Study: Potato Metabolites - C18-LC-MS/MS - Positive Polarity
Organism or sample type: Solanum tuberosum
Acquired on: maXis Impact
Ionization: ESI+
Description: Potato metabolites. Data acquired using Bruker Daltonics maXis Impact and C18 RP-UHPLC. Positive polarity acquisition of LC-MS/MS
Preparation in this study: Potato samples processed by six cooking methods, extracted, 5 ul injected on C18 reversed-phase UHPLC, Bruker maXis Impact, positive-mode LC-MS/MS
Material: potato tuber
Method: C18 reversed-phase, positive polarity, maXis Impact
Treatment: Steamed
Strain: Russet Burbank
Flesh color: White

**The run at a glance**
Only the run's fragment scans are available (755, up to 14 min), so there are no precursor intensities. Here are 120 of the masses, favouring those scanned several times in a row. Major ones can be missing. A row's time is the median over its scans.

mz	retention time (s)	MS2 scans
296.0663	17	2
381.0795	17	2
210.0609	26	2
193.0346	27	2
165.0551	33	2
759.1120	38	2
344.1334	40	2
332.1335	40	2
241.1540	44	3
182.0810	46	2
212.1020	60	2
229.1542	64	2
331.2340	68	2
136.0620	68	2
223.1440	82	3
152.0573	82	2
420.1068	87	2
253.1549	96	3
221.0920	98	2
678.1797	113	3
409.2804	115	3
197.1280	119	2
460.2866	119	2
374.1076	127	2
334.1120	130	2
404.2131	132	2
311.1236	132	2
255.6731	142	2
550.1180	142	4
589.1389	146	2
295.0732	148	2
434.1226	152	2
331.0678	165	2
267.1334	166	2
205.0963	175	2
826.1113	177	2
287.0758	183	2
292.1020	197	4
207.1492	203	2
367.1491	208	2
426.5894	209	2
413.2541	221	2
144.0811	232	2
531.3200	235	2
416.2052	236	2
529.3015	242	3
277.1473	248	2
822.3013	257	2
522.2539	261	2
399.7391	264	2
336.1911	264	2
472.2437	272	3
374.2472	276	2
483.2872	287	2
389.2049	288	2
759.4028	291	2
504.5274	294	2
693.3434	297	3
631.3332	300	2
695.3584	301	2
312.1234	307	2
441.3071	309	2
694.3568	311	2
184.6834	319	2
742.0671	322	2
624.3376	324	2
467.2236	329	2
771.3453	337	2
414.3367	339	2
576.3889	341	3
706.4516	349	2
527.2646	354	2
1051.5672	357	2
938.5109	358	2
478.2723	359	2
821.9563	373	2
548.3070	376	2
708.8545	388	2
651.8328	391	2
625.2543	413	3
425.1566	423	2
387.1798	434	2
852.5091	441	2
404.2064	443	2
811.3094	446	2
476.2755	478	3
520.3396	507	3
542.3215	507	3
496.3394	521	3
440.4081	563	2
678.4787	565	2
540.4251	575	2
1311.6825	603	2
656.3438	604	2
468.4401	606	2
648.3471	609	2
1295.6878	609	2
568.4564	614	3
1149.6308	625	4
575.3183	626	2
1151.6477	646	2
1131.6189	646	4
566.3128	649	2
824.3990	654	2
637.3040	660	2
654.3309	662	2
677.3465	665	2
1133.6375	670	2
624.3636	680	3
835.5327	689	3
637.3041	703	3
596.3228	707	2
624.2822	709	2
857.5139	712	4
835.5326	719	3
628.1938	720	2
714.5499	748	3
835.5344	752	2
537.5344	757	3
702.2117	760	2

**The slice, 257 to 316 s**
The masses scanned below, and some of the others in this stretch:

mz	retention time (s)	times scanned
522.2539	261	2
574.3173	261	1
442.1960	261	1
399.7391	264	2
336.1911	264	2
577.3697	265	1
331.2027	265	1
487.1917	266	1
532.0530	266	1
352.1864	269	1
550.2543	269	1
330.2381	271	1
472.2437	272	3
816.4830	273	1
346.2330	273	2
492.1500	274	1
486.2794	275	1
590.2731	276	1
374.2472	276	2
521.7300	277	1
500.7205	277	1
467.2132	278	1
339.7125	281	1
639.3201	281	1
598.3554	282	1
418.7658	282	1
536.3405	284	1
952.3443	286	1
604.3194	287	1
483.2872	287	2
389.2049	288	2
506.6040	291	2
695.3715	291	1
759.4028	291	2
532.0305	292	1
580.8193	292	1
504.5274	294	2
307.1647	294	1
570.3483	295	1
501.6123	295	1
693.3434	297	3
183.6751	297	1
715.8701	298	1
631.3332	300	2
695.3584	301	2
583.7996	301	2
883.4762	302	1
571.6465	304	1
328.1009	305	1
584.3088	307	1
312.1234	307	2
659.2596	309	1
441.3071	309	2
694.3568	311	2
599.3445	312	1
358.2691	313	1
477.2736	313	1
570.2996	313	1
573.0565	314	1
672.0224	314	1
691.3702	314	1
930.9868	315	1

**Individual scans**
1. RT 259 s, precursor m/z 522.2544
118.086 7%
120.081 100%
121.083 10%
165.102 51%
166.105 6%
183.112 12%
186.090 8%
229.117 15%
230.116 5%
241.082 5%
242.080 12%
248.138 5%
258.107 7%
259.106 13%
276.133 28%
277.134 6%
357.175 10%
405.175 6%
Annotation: C24H36N5O8+; most likely C24H35N5O8 as [M+H]+. No structure assigned. (p = 1.00).
Peak formulas, by exact mass: 118.086 = C5H12NO2+ | 120.081 = C8H10N+ | 165.102 = C9H13N2O+ | 183.112 = C9H15N2O2+ | 186.090 = C12H12NO+ | 229.117 = C10H17N2O4+ | 241.082 = C10H13N2O5+ | 242.080 = C14H12NO3+ | 248.138 = C13H18N3O2+ | 258.107 = C10H16N3O5+ | 276.133 = C14H18N3O3+ | 357.175 = C15H25N4O6+ | 405.175 = C19H25N4O6+
Chance of each structure for C24H35N5O8 [M+H]+: CC(C)C(NC(=O)C(CCC(=O)O)NC(=O)C(CCC(N)=O)NC(=O)C(N)Cc1ccccc1)C(=O)O (in silico): 21% | other: 79%

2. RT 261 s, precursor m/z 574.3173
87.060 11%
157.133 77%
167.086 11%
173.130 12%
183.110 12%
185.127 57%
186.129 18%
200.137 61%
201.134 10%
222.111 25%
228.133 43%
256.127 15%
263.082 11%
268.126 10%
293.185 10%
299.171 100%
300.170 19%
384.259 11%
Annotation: C24H44N7O9+; most likely C24H43N7O9 as [M+H]+. No structure assigned. (p = 0.94).
Peak formulas, by exact mass: 157.133 = C8H17N2O+ | 167.086 = C13H11+ | 201.134 = C8H17N4O2+ | 268.126 = C7H18N5O6+ | 293.185 = C16H25N2O3+ | 300.170 = C17H22N3O2+

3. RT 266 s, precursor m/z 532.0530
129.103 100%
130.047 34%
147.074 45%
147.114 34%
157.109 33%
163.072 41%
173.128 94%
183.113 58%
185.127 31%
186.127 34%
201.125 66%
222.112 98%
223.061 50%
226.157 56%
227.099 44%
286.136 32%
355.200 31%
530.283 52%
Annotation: Not annotated.

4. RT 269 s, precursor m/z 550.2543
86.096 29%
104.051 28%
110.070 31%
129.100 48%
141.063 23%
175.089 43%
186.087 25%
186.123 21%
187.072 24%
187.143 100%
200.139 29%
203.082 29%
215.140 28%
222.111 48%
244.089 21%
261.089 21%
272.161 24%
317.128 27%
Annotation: C22H40N5O9S+; most likely C22H39N5O9S as [M+H]+. No structure assigned. This scan alone may not settle the call. (p = 0.87).
Peak formulas, by exact mass: 86.096 = C5H12N+ | 110.070 = C5H8N3+ | 175.089 = C7H15N2OS+ | 186.087 = C7H12N3O3+ | 186.123 = C8H16N3O2+ | 187.072 = C7H11N2O4+ | 187.143 = C9H19N2O2+ | 200.139 = C9H18N3O2+ | 203.082 = C11H11N2O2+ | 215.140 = C10H19N2O3+ | 272.161 = C12H22N3O4+

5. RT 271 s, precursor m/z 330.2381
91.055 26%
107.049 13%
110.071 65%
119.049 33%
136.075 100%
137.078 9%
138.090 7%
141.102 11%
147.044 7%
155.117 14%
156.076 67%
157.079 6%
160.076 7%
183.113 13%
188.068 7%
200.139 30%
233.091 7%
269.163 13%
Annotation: Low-mass fragments fit 91.055 C7H7+. Tentative formulas, best first: C16H32N3O4+ 0.30.

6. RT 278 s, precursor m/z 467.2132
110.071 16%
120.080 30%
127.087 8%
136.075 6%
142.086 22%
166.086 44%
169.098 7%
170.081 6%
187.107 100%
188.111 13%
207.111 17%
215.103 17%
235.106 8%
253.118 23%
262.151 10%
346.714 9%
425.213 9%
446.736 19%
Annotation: C21H31N4O8+; most likely C21H30N4O8 as [M+H]+. No structure assigned. (p = 0.97).
Peak formulas, by exact mass: 110.071 = C5H8N3+ | 120.080 = C8H10N+ | 127.087 = C6H11N2O+ | 136.075 = C8H10NO+ | 142.086 = C7H12NO2+ | 166.086 = C9H12NO2+ | 169.098 = C8H13N2O2+ | 170.081 = C8H12NO3+ | 187.107 = C8H15N2O3+ | 215.103 = C9H15N2O4+ | 235.106 = C12H15N2O3+ | 253.118 = C12H17N2O4+
Chance of each structure for C21H30N4O8 [M+H]+: CC(C)C(NC(=O)C(N)CC(=O)O)C(=O)NC(CO)C(=O)NC(Cc1ccccc1)C(=O)O (in silico): 17% | O=CNC(CCCCNCC(=O)O)C(=O)NC(CO)C(=O)NC(Cc1ccccc1)C(=O)O (in silico): 3% | other: 80%

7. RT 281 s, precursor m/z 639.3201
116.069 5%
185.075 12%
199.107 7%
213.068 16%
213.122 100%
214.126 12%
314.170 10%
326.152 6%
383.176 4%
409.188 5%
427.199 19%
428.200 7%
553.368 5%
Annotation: Tentative formulas, best first: C34H47N4O6S+ 0.10.

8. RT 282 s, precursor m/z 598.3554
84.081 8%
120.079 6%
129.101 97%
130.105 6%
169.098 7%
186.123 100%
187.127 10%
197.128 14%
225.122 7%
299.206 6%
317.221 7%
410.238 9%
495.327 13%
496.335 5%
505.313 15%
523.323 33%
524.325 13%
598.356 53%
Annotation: C27H48N7O8+; most likely C27H47N7O8 as [M+H]+. No structure assigned. (p = 0.90). Likely class: Polypeptides.
Peak formulas, by exact mass: 84.081 = C5H10N+ | 169.098 = C8H13N2O2+ | 186.123 = C8H16N3O2+ | 197.128 = C10H17N2O2+ | 317.221 = C19H29N2O2+ | 410.238 = C19H32N5O5+ | 495.327 = C24H43N6O5+ | 505.313 = C25H41N6O5+ loss of C2H7NO3 | 523.323 = C25H43N6O6+ loss of C2H5NO2 | 598.356 = C27H48N7O8+ precursor

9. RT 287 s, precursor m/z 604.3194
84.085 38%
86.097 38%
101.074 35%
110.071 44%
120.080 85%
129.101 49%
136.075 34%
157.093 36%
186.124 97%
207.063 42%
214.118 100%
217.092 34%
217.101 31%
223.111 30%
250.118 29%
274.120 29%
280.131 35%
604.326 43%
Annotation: Low-mass fragments fit 120.080 C8H10N+, 110.071 C5H8N3+, 86.097 C5H12N+.

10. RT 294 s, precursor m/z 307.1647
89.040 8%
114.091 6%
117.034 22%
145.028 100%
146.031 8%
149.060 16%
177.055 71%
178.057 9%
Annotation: Level 3: C16H22N2O4 | [M+H]+ | N-(4-acetamidobutyl)-3-(4-hydroxy-3-methoxyphenyl)prop-2-enamide or isomer | COc1cc(C=CC(=O)NCCCCNC(C)=O)ccc1O.
Peak formulas, by exact mass: 114.091 = C6H12NO+ | 117.034 = C8H5O+ | 145.028 = C9H5O2+ | 149.060 = C9H9O2+ | 177.055 = C10H9O3+

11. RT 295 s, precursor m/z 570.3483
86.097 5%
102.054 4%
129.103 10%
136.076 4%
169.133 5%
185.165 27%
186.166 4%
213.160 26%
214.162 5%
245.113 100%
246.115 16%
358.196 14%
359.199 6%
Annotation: C27H48N5O8+; most likely C27H47N5O8 as [M+H]+. No structure assigned. (p = 0.95).
Peak formulas, by exact mass: 86.097 = C5H12N+ | 136.076 = C8H10NO+ | 169.133 = C9H17N2O+ | 185.165 = C10H21N2O+ | 213.160 = C11H21N2O2+ | 245.113 = C10H17N2O5+ | 358.196 = C16H28N3O6+

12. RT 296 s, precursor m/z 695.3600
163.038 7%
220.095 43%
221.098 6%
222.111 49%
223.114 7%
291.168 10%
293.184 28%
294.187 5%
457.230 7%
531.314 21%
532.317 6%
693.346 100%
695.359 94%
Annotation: C37H51N4O9+; most likely C37H50N4O9 as [M+H]+. No structure assigned. (p = 0.92).
Peak formulas, by exact mass: 163.038 = C9H7O3+ | 222.111 = C12H16NO3+ | 293.184 = C16H25N2O3+ | 457.230 = C20H33N4O8+ | 695.359 = C37H51N4O9+ precursor
Chance of each structure for C37H50N4O9 [M+H]+: O=C(CCc1ccc(O)c(O)c1)NCCCNCCCCN(CCCNC(=O)CCc1ccc(O)c(O)c1)C(=O)CCc1ccc(O)c(O)c1 (in silico): 18% | NCCCN(CCCCN(CCCNC(=O)CCc1ccc(O)c(O)c1)C(=O)CCc1ccc(O)c(O)c1)C(=O)CCc1ccc(O)c(O)c1: 17% | NCCCNCCCCNCCC(C(=O)CCc1ccc(O)c(O)c1)N(C(=O)CCc1ccc(O)c(O)c1)C(=O)CCc1ccc(O)c(O)c1: 5% | other: 60%

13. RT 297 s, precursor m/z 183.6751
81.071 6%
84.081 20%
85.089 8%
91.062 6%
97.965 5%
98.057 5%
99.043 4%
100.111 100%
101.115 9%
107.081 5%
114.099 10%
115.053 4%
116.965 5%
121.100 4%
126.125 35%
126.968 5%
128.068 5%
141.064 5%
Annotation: Unknown.

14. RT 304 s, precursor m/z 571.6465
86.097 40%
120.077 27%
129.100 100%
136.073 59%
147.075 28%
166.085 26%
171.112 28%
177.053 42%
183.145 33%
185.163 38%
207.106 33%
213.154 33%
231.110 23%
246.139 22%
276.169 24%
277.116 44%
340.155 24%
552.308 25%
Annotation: Low-mass fragments fit 86.097 C5H12N+.

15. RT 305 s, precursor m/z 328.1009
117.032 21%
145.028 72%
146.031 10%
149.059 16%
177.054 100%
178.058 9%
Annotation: C14H14O8, seen as [M+NH4]+. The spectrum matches feruloyl malate, COc1cc(C=CC(=O)OC(CC(=O)O)C(=O)O)ccc1O (MSI level 2).
Peak formulas, by exact mass: 145.028 = C9H5O2+ | 149.059 = C9H9O2+ | 177.054 = C10H9O3+ feruloyl acylium

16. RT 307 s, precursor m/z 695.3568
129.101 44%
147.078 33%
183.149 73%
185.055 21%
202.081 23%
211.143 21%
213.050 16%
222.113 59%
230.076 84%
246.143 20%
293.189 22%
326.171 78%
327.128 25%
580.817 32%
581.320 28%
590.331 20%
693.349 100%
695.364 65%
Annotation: Not annotated.

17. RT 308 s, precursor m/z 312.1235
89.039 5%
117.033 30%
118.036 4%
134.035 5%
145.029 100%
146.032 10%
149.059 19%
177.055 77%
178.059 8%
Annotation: Composition C18H18NO4+; not identified further. (p = 1.00).
Peak formulas, by exact mass: 89.039 = C7H5+ | 117.033 = C8H5O+ | 145.029 = C9H5O2+ | 149.059 = C9H9O2+ | 177.055 = C10H9O3+

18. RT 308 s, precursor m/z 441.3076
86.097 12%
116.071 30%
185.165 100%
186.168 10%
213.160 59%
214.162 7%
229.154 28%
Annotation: C22H41N4O5+; most likely C22H40N4O5 as [M+H]+. No structure assigned. (p = 1.00).
Peak formulas, by exact mass: 86.097 = C5H12N+ | 116.071 = C5H10NO2+ | 185.165 = C10H21N2O+ | 213.160 = C11H21N2O2+ | 229.154 = C11H21N2O3+

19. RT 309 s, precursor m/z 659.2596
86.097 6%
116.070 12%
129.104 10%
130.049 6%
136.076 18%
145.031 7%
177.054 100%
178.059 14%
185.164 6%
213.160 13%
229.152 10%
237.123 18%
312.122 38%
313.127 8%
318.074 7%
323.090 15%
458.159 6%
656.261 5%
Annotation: Best ion formula, uncertain: C36H39N2O10+. (p = 0.55).
Peak formulas, by exact mass: 86.097 = C5H12N+ | 116.070 = C5H10NO2+ | 130.049 = C5H8NO3+ | 136.076 = C8H10NO+ | 177.054 = C10H9O3+ | 185.164 = C10H21N2O+ | 213.160 = C11H21N2O2+ | 237.123 = C12H17N2O3+ | 312.122 = C18H18NO4+ | 318.074 = C19H12NO4+ | 323.090 = C19H15O5+ | 458.159 = C27H24NO6+

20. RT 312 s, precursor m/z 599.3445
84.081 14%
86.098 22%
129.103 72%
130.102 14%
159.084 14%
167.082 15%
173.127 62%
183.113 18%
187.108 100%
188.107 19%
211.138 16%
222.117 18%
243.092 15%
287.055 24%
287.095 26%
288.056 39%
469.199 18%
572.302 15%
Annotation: Low-mass fragments fit 84.081 C5H10N+.

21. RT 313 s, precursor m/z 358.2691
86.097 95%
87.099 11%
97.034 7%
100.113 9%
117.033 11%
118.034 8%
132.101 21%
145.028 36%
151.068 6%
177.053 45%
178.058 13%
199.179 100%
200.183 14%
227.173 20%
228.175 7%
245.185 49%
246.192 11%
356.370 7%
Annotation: C18H36N3O4+; most likely C18H35N3O4 as [M+H]+. No structure assigned. (p = 0.81).
Peak formulas, by exact mass: 117.033 = C8H5O+ | 132.101 = C6H14NO2+ | 145.028 = C9H5O2+ | 199.179 = C11H23N2O+ | 245.185 = C12H25N2O3+
Chance of each structure for C18H35N3O4 [M+H]+: Ile-Ile-Ile, CCC(C)C(N)C(=O)NC(C(=O)NC(C(=O)O)C(C)CC)C(C)CC: 15% | Leu-leu-leu, CC(C)CC(N)C(=O)NC(CC(C)C)C(=O)NC(CC(C)C)C(=O)O: 15% | Ile-Leu-Leu, CCC(C)C(N)C(=O)NC(CC(C)C)C(=O)NC(CC(C)C)C(=O)O: 5% | Ile-Ile-Leu, CCC(C)C(N)C(=O)NC(C(=O)NC(CC(C)C)C(=O)O)C(C)CC: 5% | Leu-Ile-Ile, CCC(C)C(NC(=O)C(NC(=O)C(N)CC(C)C)C(C)CC)C(=O)O: 5% | other: 55%

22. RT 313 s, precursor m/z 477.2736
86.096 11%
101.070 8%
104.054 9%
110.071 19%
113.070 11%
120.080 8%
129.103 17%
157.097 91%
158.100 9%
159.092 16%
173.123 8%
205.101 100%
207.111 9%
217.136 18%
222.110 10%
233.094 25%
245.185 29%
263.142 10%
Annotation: C21H41N4O6S+; most likely C21H40N4O6S as [M+H]+. No structure assigned. (p = 0.94).
Peak formulas, by exact mass: 86.096 = C5H12N+ | 101.070 = C4H9N2O+ | 110.071 = C5H8N3+ | 113.070 = C5H9N2O+ | 120.080 = C8H10N+ | 157.097 = C7H13N2O2+ | 159.092 = C10H11N2+ | 217.136 = C10H21N2OS+ | 245.185 = C12H25N2O3+ | 263.142 = C11H23N2O3S+

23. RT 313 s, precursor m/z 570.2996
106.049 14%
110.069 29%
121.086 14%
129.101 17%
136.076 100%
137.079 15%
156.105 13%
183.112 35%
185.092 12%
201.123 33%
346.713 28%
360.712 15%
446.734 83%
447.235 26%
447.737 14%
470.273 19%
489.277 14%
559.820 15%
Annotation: Low-mass fragments fit 136.076 C8H10NO+, 121.086 C5H13O3+, 106.049 C3H8NO3+.

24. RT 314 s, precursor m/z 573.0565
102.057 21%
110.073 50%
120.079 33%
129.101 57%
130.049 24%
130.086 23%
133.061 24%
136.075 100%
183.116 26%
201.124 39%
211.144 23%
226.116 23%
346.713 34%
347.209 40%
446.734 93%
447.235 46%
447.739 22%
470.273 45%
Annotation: No annotation.

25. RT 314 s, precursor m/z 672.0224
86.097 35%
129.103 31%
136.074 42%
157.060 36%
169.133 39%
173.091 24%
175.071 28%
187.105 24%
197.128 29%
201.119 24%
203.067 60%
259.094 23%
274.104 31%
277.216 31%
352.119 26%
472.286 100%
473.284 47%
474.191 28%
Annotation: Low-mass fragments fit 157.060 C6H9N2O3+, 86.097 C5H12N+.

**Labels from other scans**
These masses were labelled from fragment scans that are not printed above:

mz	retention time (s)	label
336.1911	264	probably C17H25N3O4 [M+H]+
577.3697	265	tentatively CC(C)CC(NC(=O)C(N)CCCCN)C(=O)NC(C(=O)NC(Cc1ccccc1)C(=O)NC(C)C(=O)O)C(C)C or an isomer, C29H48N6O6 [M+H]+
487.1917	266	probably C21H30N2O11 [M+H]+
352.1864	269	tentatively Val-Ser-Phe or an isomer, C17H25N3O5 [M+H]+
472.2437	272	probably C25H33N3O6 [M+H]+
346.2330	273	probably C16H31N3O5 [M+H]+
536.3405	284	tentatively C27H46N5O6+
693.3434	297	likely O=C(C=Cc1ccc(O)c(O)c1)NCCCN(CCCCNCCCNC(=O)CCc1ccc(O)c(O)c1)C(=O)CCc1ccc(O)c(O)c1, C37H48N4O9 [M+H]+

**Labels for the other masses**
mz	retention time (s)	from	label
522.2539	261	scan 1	probably C24H35N5O8 [M+H]+
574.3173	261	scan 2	probably C24H43N7O9 [M+H]+
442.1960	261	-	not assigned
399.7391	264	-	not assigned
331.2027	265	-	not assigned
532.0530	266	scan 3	not assigned
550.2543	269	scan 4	probably C22H39N5O9S [M+H]+
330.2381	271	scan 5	not assigned
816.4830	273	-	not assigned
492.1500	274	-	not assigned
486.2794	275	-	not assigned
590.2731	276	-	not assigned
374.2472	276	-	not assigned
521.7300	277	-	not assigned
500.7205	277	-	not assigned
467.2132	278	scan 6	probably C21H30N4O8 [M+H]+
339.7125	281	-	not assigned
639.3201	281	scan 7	not assigned
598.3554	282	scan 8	probably C27H47N7O8 [M+H]+
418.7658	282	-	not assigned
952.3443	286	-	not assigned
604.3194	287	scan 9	not assigned
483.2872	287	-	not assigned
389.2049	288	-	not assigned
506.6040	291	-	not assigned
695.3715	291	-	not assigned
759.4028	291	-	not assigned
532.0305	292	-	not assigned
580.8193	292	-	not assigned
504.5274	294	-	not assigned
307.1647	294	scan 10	tentatively N-(4-acetamidobutyl)-3-(4-hydroxy-3-methoxyphenyl)prop-2-enamide or an isomer, C16H22N2O4 [M+H]+
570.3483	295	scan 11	probably C27H47N5O8 [M+H]+
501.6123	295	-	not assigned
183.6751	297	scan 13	not assigned
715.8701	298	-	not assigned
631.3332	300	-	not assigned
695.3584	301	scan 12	probably C37H50N4O9 [M+H]+
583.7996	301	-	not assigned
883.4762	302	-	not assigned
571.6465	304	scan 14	not assigned
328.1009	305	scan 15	putatively feruloyl malate, C14H14O8 [M+NH4]+
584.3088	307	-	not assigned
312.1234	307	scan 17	C18H18NO4+
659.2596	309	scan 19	tentatively C36H39N2O10+
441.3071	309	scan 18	probably C22H40N4O5 [M+H]+
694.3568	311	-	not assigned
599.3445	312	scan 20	not assigned
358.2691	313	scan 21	probably C18H35N3O4 [M+H]+
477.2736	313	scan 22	probably C21H40N4O6S [M+H]+
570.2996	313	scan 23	not assigned
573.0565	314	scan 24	not assigned
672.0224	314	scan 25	not assigned
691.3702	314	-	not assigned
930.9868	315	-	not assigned